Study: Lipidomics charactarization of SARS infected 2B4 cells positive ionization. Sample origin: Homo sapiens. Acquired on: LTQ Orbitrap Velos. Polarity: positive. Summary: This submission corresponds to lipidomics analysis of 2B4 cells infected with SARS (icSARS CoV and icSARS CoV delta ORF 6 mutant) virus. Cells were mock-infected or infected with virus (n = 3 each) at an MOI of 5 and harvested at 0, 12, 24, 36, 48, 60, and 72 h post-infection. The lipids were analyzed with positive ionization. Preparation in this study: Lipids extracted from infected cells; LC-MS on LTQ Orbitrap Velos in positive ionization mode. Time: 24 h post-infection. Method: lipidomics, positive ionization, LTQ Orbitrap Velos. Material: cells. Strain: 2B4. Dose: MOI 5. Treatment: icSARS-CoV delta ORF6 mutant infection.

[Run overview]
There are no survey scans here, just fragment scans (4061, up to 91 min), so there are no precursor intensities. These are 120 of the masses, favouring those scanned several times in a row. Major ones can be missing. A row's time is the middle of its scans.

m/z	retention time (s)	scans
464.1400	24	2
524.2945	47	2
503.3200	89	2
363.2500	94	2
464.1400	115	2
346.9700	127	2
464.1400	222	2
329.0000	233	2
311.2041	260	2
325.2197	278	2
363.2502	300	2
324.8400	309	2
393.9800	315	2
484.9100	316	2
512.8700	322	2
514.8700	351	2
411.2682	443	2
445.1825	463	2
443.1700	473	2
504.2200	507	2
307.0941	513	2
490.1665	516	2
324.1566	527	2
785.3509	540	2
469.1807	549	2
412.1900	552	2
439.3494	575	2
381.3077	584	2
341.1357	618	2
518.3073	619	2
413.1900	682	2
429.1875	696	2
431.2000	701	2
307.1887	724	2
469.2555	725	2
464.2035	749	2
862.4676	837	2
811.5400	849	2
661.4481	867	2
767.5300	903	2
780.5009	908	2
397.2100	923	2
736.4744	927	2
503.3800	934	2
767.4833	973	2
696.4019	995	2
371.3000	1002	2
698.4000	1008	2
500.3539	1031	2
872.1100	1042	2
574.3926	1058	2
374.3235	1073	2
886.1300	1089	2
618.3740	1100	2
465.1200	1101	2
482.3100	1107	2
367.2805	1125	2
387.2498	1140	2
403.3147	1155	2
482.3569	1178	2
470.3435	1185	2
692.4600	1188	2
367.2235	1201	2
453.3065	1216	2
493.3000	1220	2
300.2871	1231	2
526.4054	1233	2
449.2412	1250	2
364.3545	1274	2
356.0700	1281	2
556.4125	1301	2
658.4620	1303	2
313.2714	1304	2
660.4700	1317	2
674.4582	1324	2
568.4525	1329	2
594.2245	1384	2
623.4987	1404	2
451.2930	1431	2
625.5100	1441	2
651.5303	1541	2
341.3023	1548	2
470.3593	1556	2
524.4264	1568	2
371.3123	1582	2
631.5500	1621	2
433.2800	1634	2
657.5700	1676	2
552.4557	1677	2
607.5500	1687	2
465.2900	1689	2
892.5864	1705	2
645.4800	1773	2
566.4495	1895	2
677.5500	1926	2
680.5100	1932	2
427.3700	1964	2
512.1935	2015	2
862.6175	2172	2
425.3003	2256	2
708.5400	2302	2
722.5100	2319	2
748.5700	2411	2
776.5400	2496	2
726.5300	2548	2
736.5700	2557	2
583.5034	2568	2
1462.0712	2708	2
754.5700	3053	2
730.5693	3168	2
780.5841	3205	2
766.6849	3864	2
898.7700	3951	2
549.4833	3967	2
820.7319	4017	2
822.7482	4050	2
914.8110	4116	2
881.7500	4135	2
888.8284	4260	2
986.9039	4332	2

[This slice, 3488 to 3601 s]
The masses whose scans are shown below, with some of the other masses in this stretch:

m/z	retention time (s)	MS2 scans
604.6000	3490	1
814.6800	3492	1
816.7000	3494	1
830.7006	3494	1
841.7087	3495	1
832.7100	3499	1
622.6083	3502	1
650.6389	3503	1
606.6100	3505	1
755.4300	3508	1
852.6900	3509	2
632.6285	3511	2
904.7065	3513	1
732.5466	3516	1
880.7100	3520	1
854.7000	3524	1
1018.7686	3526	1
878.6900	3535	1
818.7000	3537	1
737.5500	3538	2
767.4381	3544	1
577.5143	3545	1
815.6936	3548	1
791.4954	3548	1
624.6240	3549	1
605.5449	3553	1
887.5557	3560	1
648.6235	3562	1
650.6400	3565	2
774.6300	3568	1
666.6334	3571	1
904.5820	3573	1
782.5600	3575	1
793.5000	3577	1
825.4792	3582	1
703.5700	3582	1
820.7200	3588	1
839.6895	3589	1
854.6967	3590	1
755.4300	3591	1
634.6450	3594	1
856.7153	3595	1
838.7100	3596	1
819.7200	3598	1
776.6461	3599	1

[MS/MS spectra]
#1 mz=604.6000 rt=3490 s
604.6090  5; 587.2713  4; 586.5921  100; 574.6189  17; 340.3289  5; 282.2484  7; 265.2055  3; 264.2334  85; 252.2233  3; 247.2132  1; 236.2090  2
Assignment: Ion formula probably C40H78NO2+. A better scan would help confirm this.

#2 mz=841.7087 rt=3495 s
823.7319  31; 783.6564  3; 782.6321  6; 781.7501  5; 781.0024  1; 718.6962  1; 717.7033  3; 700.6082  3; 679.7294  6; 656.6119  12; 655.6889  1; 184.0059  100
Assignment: Tentatively the lipid SM 44:2;O2 (C49H97N2O6P, [M+H]+). A better scan would help confirm this.
Assigned peaks: 679.7294 C46H95O2+

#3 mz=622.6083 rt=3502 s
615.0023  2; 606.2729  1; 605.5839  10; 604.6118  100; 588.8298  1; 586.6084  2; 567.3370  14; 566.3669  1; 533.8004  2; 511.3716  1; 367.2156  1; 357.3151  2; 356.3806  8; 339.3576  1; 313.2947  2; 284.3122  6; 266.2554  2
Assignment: Ion formula probably C40H80NO3+. A better scan would help confirm this.

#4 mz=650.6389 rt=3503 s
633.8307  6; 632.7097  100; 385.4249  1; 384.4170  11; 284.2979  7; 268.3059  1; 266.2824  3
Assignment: Composition C42H84NO3+; not identified further. A better scan would help confirm this.

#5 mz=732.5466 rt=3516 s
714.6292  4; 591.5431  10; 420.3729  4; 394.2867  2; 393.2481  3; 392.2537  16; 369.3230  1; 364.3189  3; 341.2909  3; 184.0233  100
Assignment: Tentatively the lipid PC 32:1 (C40H78NO8P, [M+H]+).
Assigned peaks: 184.0233 C7H6NO5+; 392.2537 C19H39NO5P+; 591.5431 C35H76O4P+

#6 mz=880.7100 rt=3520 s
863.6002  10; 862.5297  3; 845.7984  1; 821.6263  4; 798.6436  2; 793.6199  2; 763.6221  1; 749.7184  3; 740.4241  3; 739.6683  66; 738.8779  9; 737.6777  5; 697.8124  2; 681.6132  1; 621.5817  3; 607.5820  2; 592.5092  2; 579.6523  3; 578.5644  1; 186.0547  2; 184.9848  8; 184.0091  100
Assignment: Ion formula probably C52H99NO7P+. A better scan would help confirm this.

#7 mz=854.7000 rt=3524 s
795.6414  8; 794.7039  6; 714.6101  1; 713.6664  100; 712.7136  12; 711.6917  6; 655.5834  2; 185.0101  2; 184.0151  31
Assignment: Ion formula probably C47H98N3NaO6P+. Another ion of the same compound would help confirm this.

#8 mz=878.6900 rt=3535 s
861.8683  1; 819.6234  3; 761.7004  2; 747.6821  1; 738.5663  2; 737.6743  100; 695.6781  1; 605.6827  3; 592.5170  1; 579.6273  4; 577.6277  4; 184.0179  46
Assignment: Ion formula probably C52H97NO7P+. A better scan would help confirm this.
Assigned peaks: 737.6743 C50H89O3+

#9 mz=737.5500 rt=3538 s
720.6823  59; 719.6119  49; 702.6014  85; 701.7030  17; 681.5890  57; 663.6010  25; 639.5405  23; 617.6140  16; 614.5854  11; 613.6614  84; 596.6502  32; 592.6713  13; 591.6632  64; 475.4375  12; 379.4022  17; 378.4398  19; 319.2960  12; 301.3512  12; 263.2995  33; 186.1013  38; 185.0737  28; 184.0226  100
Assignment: Ion formula probably C42H78N2O6P+. A better scan would help confirm this. Much of the strong signal is not assigned to this ion.

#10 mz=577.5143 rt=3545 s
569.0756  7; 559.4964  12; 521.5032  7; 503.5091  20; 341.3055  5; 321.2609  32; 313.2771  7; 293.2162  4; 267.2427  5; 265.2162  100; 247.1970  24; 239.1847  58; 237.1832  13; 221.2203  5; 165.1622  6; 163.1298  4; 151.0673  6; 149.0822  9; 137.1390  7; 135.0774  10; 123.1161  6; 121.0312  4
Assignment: Composition C37H69O4+; not identified further. A better scan would help confirm this.

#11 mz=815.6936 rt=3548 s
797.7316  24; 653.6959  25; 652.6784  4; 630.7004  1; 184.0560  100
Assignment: Ion formula probably C47H96N2O6P+. Much of the strong signal is not assigned to this ion.

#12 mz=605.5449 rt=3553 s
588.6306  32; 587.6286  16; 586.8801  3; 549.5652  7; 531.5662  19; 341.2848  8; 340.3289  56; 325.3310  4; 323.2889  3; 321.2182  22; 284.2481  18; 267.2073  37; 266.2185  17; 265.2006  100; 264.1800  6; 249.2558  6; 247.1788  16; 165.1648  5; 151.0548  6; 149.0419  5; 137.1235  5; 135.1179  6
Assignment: Ion formula probably C39H73O4+.

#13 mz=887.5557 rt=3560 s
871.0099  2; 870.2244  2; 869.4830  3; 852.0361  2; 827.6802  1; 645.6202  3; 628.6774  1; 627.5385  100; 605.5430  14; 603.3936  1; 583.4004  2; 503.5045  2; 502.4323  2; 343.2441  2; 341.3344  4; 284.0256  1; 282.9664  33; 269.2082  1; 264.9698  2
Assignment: C45H85NaO13P+; most likely C45H85O13P as [M+Na]+. No structure assigned. A better scan would help confirm this.
Assigned peaks: 605.5430 C37H74NaO4+; 627.5385 C36H77NaO4P+

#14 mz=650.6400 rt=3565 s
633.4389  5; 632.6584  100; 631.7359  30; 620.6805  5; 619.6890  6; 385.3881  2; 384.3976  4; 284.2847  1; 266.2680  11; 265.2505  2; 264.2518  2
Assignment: Composition C42H84NO3+; not identified further. A better scan would help confirm this. Much of the strong signal is not assigned to this ion.

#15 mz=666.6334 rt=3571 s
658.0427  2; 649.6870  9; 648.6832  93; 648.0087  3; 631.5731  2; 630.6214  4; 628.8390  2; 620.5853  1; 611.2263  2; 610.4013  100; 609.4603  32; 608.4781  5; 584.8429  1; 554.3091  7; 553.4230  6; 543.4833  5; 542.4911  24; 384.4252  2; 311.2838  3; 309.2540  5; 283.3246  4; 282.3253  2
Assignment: Ion formula probably C42H84NO4+. A better scan would help confirm this. Much of the strong signal is not assigned to this ion.

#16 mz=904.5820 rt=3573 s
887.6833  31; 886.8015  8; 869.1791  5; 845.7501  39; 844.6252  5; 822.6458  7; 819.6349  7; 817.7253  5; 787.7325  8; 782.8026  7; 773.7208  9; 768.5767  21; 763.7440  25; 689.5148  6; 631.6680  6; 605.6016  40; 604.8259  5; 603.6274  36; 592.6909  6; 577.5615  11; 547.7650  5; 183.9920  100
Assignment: Ion formula probably C47H87NO13P+. A better scan would help confirm this.

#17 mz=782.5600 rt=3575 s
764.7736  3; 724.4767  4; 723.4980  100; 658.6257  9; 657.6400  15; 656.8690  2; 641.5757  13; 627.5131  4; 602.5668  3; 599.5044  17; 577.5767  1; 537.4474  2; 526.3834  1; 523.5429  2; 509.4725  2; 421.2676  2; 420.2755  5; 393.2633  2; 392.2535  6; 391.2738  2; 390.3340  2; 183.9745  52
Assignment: Ion formula probably C42H82NNaO8P+.

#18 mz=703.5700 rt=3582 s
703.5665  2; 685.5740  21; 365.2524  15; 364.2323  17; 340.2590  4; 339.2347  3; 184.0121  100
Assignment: Candidate ion formulas, none certain: C39H80N2O6P+, score 0.18.

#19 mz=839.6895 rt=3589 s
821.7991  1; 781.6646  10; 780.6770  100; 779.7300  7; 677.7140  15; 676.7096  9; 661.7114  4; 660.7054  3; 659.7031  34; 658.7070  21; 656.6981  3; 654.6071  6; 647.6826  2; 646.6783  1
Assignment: Ion formula probably C47H97N2NaO6P+. A better scan would help confirm this.
Assigned peaks: 659.7031 C46H91O+; 677.7140 C46H93O2+

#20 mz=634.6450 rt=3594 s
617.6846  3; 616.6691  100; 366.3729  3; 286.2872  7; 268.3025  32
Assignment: Composition C42H84NO2+; not identified further. A better scan would help confirm this. Much of the strong signal is not assigned to this ion.

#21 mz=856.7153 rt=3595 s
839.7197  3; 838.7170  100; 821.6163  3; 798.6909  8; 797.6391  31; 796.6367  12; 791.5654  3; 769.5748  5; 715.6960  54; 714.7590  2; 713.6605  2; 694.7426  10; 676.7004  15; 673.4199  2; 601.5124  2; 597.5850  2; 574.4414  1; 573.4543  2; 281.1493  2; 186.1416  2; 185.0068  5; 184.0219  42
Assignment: Ion formula probably C50H98NO9+. A better scan would help confirm this.

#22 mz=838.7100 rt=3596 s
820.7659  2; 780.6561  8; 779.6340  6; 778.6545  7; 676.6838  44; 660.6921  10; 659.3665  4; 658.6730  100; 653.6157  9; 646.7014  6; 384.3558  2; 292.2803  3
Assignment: Ion formula probably C50H96NO8+. A better scan would help confirm this.

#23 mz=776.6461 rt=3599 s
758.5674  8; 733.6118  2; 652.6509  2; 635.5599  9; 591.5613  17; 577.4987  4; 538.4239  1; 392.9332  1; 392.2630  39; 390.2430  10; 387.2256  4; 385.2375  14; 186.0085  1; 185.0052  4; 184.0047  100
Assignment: Ion formula probably C44H91NO7P+. A better scan would help confirm this.

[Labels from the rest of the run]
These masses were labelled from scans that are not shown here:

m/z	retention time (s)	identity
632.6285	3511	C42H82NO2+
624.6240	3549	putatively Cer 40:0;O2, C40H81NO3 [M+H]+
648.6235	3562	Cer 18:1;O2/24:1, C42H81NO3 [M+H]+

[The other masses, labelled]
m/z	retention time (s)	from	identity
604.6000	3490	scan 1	tentatively C40H78NO2+
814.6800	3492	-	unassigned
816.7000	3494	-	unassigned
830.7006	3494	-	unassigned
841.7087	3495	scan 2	tentatively SM 44:2;O2, C49H97N2O6P [M+H]+
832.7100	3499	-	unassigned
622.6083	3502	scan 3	tentatively C40H80NO3+
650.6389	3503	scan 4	probably C42H84NO3+
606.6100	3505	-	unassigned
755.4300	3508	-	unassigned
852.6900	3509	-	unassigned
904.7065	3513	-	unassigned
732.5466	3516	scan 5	tentatively PC 32:1, C40H78NO8P [M+H]+
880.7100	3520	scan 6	tentatively C52H99NO7P+
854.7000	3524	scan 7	tentatively C47H98N3NaO6P+
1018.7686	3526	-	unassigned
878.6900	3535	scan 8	tentatively C52H97NO7P+
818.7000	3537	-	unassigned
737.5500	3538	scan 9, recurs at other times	tentatively C42H78N2O6P+ (the spectrum may be mixed) (perhaps background, or a peak's tail)
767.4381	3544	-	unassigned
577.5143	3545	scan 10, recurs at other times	probably C37H69O4+ (perhaps background, or a peak's tail)
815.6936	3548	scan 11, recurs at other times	tentatively C47H96N2O6P+ (the spectrum may be mixed) (perhaps background, or a peak's tail)
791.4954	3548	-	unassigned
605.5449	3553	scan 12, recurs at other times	tentatively C39H73O4+ (perhaps background, or a peak's tail)
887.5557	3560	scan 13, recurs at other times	probably C45H85O13P [M+Na]+ (perhaps background, or a peak's tail)
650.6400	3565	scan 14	probably C42H84NO3+ (the spectrum may be mixed)
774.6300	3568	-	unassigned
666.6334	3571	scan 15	tentatively C42H84NO4+ (the spectrum may be mixed)
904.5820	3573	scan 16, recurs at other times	tentatively C47H87NO13P+ (perhaps background, or a peak's tail)
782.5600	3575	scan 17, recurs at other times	tentatively C42H82NNaO8P+ (perhaps background, or a peak's tail)
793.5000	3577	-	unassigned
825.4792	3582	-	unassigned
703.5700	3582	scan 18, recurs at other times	unassigned (perhaps background, or a peak's tail)
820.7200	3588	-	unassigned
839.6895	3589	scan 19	tentatively C47H97N2NaO6P+
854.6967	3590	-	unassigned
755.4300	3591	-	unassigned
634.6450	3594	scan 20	probably C42H84NO2+ (the spectrum may be mixed)
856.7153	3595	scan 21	tentatively C50H98NO9+
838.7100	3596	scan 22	tentatively C50H96NO8+
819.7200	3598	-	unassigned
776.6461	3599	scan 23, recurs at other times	tentatively C44H91NO7P+ (perhaps background, or a peak's tail)